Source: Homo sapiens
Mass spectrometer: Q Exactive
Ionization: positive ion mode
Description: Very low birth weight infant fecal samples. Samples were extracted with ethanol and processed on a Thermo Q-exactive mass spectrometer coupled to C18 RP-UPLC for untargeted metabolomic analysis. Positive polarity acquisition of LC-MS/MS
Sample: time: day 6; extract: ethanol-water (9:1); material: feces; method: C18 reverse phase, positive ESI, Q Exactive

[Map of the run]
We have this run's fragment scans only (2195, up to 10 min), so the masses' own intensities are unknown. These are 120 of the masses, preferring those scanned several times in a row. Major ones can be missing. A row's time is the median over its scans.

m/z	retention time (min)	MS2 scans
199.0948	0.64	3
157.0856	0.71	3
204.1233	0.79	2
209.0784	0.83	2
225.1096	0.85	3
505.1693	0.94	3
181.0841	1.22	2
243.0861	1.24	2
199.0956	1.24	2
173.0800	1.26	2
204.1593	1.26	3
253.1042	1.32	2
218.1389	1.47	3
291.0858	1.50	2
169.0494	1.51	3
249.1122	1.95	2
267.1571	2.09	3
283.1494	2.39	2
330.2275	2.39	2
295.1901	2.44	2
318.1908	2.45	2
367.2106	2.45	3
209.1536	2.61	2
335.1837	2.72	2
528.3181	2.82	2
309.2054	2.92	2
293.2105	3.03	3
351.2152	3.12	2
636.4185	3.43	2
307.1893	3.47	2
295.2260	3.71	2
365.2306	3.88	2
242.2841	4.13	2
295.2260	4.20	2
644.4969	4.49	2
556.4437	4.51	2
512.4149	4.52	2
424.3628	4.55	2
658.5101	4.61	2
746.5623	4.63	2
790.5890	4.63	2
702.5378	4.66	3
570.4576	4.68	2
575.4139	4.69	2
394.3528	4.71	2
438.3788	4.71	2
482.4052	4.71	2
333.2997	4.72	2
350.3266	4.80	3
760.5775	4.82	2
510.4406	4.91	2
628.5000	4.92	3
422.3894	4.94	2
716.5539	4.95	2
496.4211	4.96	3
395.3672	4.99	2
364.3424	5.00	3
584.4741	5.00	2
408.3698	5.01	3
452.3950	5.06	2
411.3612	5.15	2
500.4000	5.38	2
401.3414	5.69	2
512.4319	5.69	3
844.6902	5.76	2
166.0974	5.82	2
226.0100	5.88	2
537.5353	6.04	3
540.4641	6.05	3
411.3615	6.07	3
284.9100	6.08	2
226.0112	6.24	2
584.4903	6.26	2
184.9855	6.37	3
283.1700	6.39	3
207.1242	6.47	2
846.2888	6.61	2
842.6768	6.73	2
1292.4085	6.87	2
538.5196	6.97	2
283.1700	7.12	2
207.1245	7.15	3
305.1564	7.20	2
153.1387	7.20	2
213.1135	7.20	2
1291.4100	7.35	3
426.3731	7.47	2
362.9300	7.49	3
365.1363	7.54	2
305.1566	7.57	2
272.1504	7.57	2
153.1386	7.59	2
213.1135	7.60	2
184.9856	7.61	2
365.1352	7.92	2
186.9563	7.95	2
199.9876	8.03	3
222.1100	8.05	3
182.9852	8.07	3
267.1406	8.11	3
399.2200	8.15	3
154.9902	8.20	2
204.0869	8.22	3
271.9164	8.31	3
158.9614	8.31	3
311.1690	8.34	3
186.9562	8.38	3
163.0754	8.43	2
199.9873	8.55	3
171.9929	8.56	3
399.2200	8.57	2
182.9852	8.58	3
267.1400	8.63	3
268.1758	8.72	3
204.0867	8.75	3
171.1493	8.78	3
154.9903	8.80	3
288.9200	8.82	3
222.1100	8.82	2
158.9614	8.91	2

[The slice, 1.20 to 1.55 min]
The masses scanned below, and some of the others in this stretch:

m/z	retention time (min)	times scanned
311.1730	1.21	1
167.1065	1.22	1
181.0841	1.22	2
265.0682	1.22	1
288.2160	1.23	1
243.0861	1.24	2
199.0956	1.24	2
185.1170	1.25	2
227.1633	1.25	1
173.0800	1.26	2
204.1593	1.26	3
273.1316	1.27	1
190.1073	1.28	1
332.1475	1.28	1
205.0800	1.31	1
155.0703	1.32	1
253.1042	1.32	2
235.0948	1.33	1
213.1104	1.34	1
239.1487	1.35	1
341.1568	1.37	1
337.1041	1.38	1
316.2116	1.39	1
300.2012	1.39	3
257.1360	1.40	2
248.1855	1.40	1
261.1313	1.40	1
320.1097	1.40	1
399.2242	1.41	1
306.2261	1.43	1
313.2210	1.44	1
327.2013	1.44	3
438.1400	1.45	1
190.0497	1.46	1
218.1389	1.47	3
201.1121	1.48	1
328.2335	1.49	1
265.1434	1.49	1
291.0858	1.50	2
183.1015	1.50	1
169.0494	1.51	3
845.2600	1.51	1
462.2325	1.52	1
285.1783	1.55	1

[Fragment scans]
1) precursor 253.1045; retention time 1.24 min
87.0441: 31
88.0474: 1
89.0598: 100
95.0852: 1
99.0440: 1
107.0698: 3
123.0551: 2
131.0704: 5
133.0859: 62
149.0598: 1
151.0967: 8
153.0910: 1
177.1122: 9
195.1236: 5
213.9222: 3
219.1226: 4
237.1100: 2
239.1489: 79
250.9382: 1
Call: C11H18NaO5+; most likely C11H18O5 as [M+Na]+. No structure assigned. A better scan would help confirm this.
Peak formulas, by exact mass: 177.1122 C8H17O4+ (loss of C3HNaO); 151.0967 C6H15O4+; 133.0859 C6H13O3+; 131.0704 C6H11O3+; 89.0598 C4H9O2+; 87.0441 C4H7O2+

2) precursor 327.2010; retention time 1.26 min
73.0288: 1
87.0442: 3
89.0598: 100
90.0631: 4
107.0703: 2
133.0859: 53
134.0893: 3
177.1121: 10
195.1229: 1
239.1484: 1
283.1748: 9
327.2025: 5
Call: Tentatively heptaethylene glycol, OCCOCCOCCOCCOCCOCCOCCO (C14H30O8, [M+H]+). Class: Organooxygen compounds.
Peak formulas, by exact mass: 327.2025 C14H31O8+ (precursor); 283.1748 C12H27O7+ (loss of C2H4O); 177.1121 C8H17O4+; 133.0859 C6H13O3+; 89.0598 C4H9O2+
Structure candidates for C14H30O8 [M+H]+, most likely first: heptaethylene glycol, OCCOCCOCCOCCOCCOCCOCCO (59%); none of these (41%)

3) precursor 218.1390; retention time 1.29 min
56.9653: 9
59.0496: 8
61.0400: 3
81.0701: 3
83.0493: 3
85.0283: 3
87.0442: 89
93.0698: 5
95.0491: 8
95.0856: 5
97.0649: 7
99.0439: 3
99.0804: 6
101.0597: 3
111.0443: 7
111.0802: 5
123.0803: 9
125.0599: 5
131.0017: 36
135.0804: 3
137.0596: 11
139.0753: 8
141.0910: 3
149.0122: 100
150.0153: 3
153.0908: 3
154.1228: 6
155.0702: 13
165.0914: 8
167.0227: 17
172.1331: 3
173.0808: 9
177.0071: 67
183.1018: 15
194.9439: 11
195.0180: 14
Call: C10H20NO4+; most likely C10H16O4 as [M+NH4]+. No structure assigned.

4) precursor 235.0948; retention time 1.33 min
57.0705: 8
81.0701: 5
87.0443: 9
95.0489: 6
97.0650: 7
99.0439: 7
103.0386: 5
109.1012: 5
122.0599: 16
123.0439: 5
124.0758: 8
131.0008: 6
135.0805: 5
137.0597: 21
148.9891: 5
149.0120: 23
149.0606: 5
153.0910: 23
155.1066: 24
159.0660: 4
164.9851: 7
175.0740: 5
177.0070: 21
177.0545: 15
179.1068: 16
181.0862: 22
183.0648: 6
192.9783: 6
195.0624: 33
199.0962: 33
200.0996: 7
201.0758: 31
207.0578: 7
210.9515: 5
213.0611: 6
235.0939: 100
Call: Tentative composition C11H16NaO4+.
Peak formulas, by exact mass: 235.0939 C11H16NaO4+ (precursor); 199.0962 C10H15O4+ (loss of CHNa); 195.0624 C8H12NaO4+ (loss of C3H4); 183.0648 C9H11O4+ (loss of C2H5Na); 181.0862 C10H13O3+ (loss of CH3NaO); 175.0740 C9H12NaO2+ (loss of C2H4O2); 159.0660 C7H11O4+ (loss of C4H5Na); 155.1066 C9H15O2+ (loss of C2HNaO2); 153.0910 C9H13O2+ (loss of C2H3NaO2); 149.0606 C9H9O2+; 137.0597 C8H9O2+ (loss of C3H7NaO2); 135.0805 C9H11O+; 123.0439 C7H7O2+; 109.1012 C8H13+; 103.0386 C4H7O3+; 99.0439 C5H7O2+; 97.0650 C6H9O+; 95.0489 C6H7O+; 87.0443 C4H7O2+; 81.0701 C6H9+; 57.0705 C4H9+

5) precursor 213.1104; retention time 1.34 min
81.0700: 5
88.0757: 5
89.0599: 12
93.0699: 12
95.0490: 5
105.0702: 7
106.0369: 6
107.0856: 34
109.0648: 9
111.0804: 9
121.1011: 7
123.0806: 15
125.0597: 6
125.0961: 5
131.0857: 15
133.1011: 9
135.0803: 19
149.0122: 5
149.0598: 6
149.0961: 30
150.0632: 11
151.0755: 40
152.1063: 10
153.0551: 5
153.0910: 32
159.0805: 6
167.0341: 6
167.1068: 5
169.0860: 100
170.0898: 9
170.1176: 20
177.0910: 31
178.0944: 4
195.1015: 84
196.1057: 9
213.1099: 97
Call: Fragments with one fitting formula: 133.1011 C10H13+, 121.1011 C9H13+, 107.0856 C8H11+, 93.0699 C7H9+, 89.0599 C4H9O2+, 88.0757 C4H10NO+.

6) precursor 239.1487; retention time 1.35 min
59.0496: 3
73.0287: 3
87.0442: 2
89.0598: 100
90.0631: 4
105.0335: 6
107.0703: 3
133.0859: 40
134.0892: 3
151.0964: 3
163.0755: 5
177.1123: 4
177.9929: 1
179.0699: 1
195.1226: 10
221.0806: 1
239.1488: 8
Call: Composition C10H23O6+; not identified further. Class: Organooxygen compounds. Possibly formed in the source.
Peak formulas, by exact mass: 239.1488 C10H23O6+ (precursor); 195.1226 C8H19O5+ (loss of C2H4O); 177.1123 C8H17O4+ (loss of C2H6O2); 133.0859 C6H13O3+; 105.0335 C7H5O+; 89.0598 C4H9O2+

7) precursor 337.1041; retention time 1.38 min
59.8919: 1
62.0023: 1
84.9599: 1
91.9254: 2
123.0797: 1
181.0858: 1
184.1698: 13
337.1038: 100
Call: Tentative composition C18H18NaO5+. A better scan would help confirm this.

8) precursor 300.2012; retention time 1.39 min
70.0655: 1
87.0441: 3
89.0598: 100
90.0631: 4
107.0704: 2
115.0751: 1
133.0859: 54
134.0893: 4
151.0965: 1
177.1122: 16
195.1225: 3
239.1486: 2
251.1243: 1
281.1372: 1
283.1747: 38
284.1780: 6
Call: [M+NH4]+ of C12H26O7: Hexaethylene glycol, OCCOCCOCCOCCOCCOCCO. Class: Organooxygen compounds.
Peak formulas, by exact mass: 283.1747 C12H27O7+ (loss of NH3); 133.0859 C6H13O3+ from *CCOCCOCCO; 89.0598 C4H9O2+ from *CCOCCO
Structure candidates for C12H26O7 [M+NH4]+, most likely first: Hexaethylene glycol, OCCOCCOCCOCCOCCOCCO (94%); none of these (6%)

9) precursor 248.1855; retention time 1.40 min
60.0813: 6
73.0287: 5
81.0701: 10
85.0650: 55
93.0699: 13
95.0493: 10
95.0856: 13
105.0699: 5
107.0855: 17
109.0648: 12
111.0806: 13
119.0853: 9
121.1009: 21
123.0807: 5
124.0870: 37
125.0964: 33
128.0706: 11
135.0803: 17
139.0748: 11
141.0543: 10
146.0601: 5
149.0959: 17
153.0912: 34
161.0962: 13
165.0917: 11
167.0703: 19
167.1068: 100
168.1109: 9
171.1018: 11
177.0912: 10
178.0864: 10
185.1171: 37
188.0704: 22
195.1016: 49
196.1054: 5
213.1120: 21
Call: C12H26NO4+; most likely C12H22O4 as [M+NH4]+. No structure assigned.
Peak formulas, by exact mass: 185.1171 C10H17O3+; 171.1018 C9H15O3+; 167.1068 C10H15O2+; 153.0912 C9H13O2+; 149.0959 C10H13O+; 135.0803 C9H11O+; 125.0964 C8H13O+; 123.0807 C8H11O+; 121.1009 C9H13+; 119.0853 C9H11+; 111.0806 C7H11O+; 109.0648 C7H9O+; 107.0855 C8H11+; 105.0699 C8H9+; 95.0856 C7H11+; 95.0493 C6H7O+; 93.0699 C7H9+; 85.0650 C5H9O+; 81.0701 C6H9+; 73.0287 C3H5O2+

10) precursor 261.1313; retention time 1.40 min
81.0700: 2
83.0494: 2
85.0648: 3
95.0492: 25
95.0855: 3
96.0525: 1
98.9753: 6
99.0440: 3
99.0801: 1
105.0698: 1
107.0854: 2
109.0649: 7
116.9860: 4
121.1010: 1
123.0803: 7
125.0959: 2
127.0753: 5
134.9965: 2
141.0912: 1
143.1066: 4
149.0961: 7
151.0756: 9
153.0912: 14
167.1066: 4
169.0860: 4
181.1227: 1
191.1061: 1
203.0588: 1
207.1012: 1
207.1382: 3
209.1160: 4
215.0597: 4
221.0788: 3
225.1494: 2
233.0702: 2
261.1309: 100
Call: Tentatively pentaethylene glycol, OCCOCCOCCOCCOCCO (C10H22O6, [M+Na]+). This ion alone may not settle the call.
Peak formulas, by exact mass: 261.1309 C10H22NaO6+ (precursor); 169.0860 C9H13O3+; 167.1066 C10H15O2+; 153.0912 C9H13O2+; 151.0756 C9H11O2+; 143.1066 C8H15O2+; 141.0912 C8H13O2+; 127.0753 C7H11O2+; 125.0959 C8H13O+; 123.0803 C8H11O+; 121.1010 C9H13+; 109.0649 C7H9O+; 107.0854 C8H11+; 105.0698 C8H9+; 99.0801 C6H11O+; 99.0440 C5H7O2+; 95.0855 C7H11+; 95.0492 C6H7O+; 85.0648 C5H9O+; 83.0494 C5H7O+; 81.0700 C6H9+

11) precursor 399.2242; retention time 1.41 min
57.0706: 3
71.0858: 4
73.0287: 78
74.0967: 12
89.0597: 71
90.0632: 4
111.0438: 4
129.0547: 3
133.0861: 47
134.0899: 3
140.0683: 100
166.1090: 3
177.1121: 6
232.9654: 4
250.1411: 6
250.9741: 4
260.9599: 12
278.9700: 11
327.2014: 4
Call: C17H35O10+; most likely C17H34O10 as [M+H]+. No structure assigned. A better scan would help confirm this.
Peak formulas, by exact mass: 177.1121 C8H17O4+; 133.0861 C6H13O3+; 89.0597 C4H9O2+; 73.0287 C3H5O2+; 71.0858 C5H11+
Structure candidates for C17H34O10 [M+H]+, most likely first: O=COCCOCCOCCOCCOCCOCCOCCOCCO (in silico) (13%); O=C(O)CCOCCOCCOCCOCCOCCOCCOCCO (12%); none of these (75%)

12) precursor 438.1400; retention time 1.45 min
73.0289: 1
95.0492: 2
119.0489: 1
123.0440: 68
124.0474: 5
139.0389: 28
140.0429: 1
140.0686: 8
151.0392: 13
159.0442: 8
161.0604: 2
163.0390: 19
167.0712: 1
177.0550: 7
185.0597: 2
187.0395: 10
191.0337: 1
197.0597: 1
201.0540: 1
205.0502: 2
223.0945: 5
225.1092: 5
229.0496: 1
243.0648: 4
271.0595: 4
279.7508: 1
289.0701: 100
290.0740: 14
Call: C20H24NO10+; most likely C20H20O10 as [M+NH4]+. No structure assigned. Class: Flavonoids.
Peak formulas, by exact mass: 289.0701 C15H13O6+; 271.0595 C15H11O5+; 243.0648 C14H11O4+; 187.0395 C11H7O3+; 177.0550 C10H9O3+; 163.0390 C9H7O3+; 159.0442 C10H7O2+; 151.0392 C8H7O3+; 139.0389 C7H7O3+; 123.0440 C7H7O2+

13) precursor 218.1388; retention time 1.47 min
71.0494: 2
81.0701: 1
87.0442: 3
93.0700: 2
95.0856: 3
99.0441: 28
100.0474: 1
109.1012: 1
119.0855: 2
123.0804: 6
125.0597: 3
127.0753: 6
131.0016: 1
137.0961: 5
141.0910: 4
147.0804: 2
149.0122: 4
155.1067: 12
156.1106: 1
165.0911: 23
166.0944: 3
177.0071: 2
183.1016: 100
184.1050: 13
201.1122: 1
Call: C10H20NO4+; most likely C10H16O4 as [M+NH4]+. No structure assigned.
Peak formulas, by exact mass: 183.1016 C10H15O3+ (loss of H2O + NH3); 165.0911 C10H13O2+ (loss of 2 H2O + NH3); 155.1067 C9H15O2+ (loss of CH5NO2); 137.0961 C9H13O+; 127.0753 C7H11O2+ (loss of C3H9NO2); 123.0804 C8H11O+; 99.0441 C5H7O2+
Structure candidates for C10H16O4 [M+NH4]+, most likely first: 6,9-dioxo-decanoic acid, CC(=O)CCC(=O)CCCCC(=O)O (18%); none of these (82%)

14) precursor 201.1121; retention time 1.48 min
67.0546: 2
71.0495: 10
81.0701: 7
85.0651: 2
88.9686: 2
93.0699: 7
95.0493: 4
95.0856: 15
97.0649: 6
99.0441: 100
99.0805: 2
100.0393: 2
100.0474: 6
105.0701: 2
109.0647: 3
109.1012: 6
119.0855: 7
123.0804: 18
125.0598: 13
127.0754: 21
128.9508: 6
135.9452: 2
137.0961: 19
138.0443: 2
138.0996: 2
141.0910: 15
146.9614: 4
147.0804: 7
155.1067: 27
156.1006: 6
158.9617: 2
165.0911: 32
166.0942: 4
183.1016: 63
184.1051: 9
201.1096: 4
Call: Elutes with scan 3, and the two masses fit one molecule, C10H16O4, as [M+NH4]+ there and [M+H]+ here. So this ion is probably C10H17O4+.
Peak formulas, by exact mass: 183.1016 C10H15O3+ (loss of H2O); 165.0911 C10H13O2+ (loss of 2 H2O); 155.1067 C9H15O2+ (loss of CH2O2); 147.0804 C10H11O+ (loss of 3 H2O); 141.0910 C8H13O2+ (loss of C2H4O2); 137.0961 C9H13O+ (loss of CH2O2 + H2O); 127.0754 C7H11O2+ (loss of C3H6O2); 125.0598 C7H9O2+ (loss of C3H8O2); 123.0804 C8H11O+ (loss of C2H6O3); 119.0855 C9H11+; 109.1012 C8H13+ (loss of C2H4O4); 99.0441 C5H7O2+; 97.0649 C6H9O+; 95.0856 C7H11+; 95.0493 C6H7O+; 93.0699 C7H9+; 81.0701 C6H9+; 71.0495 C4H7O+

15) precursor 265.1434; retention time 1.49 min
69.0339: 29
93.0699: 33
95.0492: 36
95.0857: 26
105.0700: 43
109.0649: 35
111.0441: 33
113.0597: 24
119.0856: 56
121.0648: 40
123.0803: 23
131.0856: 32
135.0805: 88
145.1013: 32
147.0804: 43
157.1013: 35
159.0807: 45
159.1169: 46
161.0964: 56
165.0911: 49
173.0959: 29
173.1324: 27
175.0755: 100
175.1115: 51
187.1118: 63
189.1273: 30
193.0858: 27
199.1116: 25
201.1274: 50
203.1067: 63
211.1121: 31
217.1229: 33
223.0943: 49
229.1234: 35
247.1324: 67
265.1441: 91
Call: Composition C15H21O4+; not identified further.
Peak formulas, by exact mass: 265.1441 C15H21O4+ (precursor); 247.1324 C15H19O3+ (loss of H2O); 229.1234 C15H17O2+ (loss of 2 H2O); 217.1229 C14H17O2+ (loss of CH4O2); 211.1121 C15H15O+ (loss of 3 H2O); 203.1067 C13H15O2+ (loss of C2H6O2); 201.1274 C14H17O+ (loss of CH2O2 + H2O); 199.1116 C14H15O+; 193.0858 C11H13O3+ (loss of C4H8O); 189.1273 C13H17O+ (loss of C2H4O3); 187.1118 C13H15O+ (loss of C2H6O3); 175.1115 C12H15O+ (loss of C3H6O3); 175.0755 C11H11O2+ (loss of C4H10O2); 173.1324 C13H17+ (loss of C2H4O4); 173.0959 C12H13O+ (loss of C3H8O3); 165.0911 C10H13O2+; 161.0964 C11H13O+; 159.1169 C12H15+; 159.0807 C11H11O+; 157.1013 C12H13+; 147.0804 C10H11O+; 145.1013 C11H13+; 135.0805 C9H11O+; 131.0856 C10H11+; 123.0803 C8H11O+; 121.0648 C8H9O+; 119.0856 C9H11+; 113.0597 C6H9O2+; 111.0441 C6H7O2+; 109.0649 C7H9O+; 105.0700 C8H9+; 95.0857 C7H11+; 95.0492 C6H7O+; 93.0699 C7H9+; 69.0339 C4H5O+

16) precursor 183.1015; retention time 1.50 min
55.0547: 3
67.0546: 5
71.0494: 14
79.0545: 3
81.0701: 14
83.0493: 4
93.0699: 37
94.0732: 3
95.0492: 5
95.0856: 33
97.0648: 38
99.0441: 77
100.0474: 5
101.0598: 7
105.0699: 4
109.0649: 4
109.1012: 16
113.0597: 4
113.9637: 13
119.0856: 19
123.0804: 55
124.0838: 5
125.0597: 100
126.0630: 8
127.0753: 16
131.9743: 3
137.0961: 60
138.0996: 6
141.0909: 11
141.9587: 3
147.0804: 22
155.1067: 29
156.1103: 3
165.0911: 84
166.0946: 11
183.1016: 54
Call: This mass peaks at the same time as that of scan 3, and together they fit one molecule, C10H16O4, as [M+NH4]+ there and [M+H-H2O]+ here. The ion is then C10H15O3+.
Peak formulas, by exact mass: 183.1016 C10H15O3+ (precursor); 165.0911 C10H13O2+ (loss of H2O); 155.1067 C9H15O2+ (loss of CO); 147.0804 C10H11O+ (loss of 2 H2O); 141.0909 C8H13O2+ (loss of C2H2O); 137.0961 C9H13O+ (loss of CH2O2); 127.0753 C7H11O2+ (loss of C3H4O); 125.0597 C7H9O2+ (loss of C3H6O); 123.0804 C8H11O+ (loss of C2H4O2); 119.0856 C9H11+ (loss of CH2O2 + H2O); 109.1012 C8H13+ (loss of C2H2O3); 109.0649 C7H9O+ (loss of C3H6O2); 105.0699 C8H9+ (loss of C2H6O3); 101.0598 C5H9O2+ (loss of C5H6O); 99.0441 C5H7O2+ (loss of C5H8O); 97.0648 C6H9O+ (loss of C4H6O2); 95.0856 C7H11+ (loss of C3H4O3); 95.0492 C6H7O+ (loss of C4H8O2); 93.0699 C7H9+ (loss of C3H6O3); 81.0701 C6H9+; 71.0494 C4H7O+; 67.0546 C5H7+

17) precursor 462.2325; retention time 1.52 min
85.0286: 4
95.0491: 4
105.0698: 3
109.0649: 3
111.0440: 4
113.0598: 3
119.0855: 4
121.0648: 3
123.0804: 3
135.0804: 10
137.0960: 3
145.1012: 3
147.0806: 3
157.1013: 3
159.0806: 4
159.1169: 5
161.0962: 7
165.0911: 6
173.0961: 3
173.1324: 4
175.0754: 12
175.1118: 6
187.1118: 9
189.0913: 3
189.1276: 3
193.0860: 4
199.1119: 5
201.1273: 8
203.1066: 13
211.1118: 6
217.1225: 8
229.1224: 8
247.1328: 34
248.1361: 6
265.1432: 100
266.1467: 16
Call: C21H36NO10+; most likely C21H32O10 as [M+NH4]+. No structure assigned. Class: Prenol lipids.
Peak formulas, by exact mass: 265.1432 C15H21O4+; 247.1328 C15H19O3+; 229.1224 C15H17O2+; 217.1225 C14H17O2+; 211.1118 C15H15O+; 203.1066 C13H15O2+; 201.1273 C14H17O+; 199.1119 C14H15O+; 193.0860 C11H13O3+; 187.1118 C13H15O+; 175.1118 C12H15O+; 175.0754 C11H11O2+; 165.0911 C10H13O2+; 161.0962 C11H13O+; 159.1169 C12H15+; 135.0804 C9H11O+
Structure candidates for C21H32O10 [M+NH4]+, most likely first: dihydrophaseic acid 4-O-glucoside, CC(C=CC1(O)C2(C)COC1(C)CC(OC1OC(CO)C(O)C(O)C1O)C2)=CC(=O)O (28%); CC1C2(OC3OC(CO)C(O)C(O)C3O)CC34CC(=O)OC3(CC(O)C4C)C1(C)CO2 (5%); none of these (67%)

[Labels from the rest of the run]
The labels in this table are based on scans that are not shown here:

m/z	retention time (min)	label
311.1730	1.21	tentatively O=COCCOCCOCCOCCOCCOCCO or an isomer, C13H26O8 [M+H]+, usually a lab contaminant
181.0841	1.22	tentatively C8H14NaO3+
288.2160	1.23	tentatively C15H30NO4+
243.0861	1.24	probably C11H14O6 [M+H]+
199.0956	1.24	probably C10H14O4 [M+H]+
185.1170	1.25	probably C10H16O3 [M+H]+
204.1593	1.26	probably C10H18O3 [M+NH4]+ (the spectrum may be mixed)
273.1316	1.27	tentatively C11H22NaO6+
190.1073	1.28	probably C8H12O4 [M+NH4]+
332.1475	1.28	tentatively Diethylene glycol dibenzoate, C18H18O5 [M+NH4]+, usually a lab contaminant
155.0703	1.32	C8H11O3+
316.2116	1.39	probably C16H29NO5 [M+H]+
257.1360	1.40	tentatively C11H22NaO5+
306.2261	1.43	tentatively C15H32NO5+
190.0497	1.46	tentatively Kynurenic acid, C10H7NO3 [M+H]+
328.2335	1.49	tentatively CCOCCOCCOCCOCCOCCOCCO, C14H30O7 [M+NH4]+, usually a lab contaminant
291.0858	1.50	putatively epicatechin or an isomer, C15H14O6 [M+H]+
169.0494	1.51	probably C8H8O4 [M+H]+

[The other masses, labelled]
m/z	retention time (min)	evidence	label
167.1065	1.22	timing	probably [M+H-H2O]+ of the molecule that gives 185.1170 (C10H16O3)
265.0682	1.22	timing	probably [M+Na]+ of the molecule that gives 243.0861 (C11H14O6)
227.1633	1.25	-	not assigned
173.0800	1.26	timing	probably [M+H]+ of the molecule that gives 190.1073 (C8H12O4)
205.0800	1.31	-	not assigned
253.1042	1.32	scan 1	probably C11H18O5 [M+Na]+
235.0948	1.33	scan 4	tentatively C11H16NaO4+
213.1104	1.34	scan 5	not assigned
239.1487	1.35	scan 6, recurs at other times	C10H23O6+ (perhaps background, or a peak's tail)
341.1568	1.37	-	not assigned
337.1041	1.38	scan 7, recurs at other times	tentatively C18H18NaO5+ (perhaps background, or a peak's tail)
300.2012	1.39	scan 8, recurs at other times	Hexaethylene glycol, C12H26O7 [M+NH4]+, usually a lab contaminant (perhaps background, or a peak's tail)
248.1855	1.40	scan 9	probably C12H22O4 [M+NH4]+
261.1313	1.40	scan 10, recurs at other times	tentatively pentaethylene glycol, C10H22O6 [M+Na]+, usually a lab contaminant (perhaps background, or a peak's tail)
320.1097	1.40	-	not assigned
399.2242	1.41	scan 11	probably C17H34O10 [M+H]+
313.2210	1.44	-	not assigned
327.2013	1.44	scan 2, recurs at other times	tentatively heptaethylene glycol, C14H30O8 [M+H]+, usually a lab contaminant (perhaps background, or a peak's tail)
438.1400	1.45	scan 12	probably C20H20O10 [M+NH4]+
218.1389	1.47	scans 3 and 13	probably C10H16O4 [M+NH4]+
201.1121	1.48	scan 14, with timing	probably [M+H]+ of the molecule that gives 218.1389 (C10H16O4)
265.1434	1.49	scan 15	C15H21O4+
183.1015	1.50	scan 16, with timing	probably [M+H-H2O]+ of the molecule that gives 218.1389 (C10H16O4)
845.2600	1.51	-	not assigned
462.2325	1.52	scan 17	probably C21H32O10 [M+NH4]+
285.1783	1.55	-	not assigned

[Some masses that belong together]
- At 1.24 min, 2 masses probably come from one molecule, C11H14O6: 243.0861 [M+H]+ and 265.0682 [M+Na]+.
- At 1.25 min, 2 masses probably come from one molecule, C10H16O3: 185.1170 [M+H]+ and 167.1065 [M+H-H2O]+.
- At 1.28 min, 2 masses probably come from one molecule, C8H12O4: 190.1073 [M+NH4]+ and 173.0800 [M+H]+.
- At 1.47 min, 3 masses probably come from one molecule, C10H16O4: 218.1389 [M+NH4]+, 201.1121 [M+H]+ and 183.1015 [M+H-H2O]+.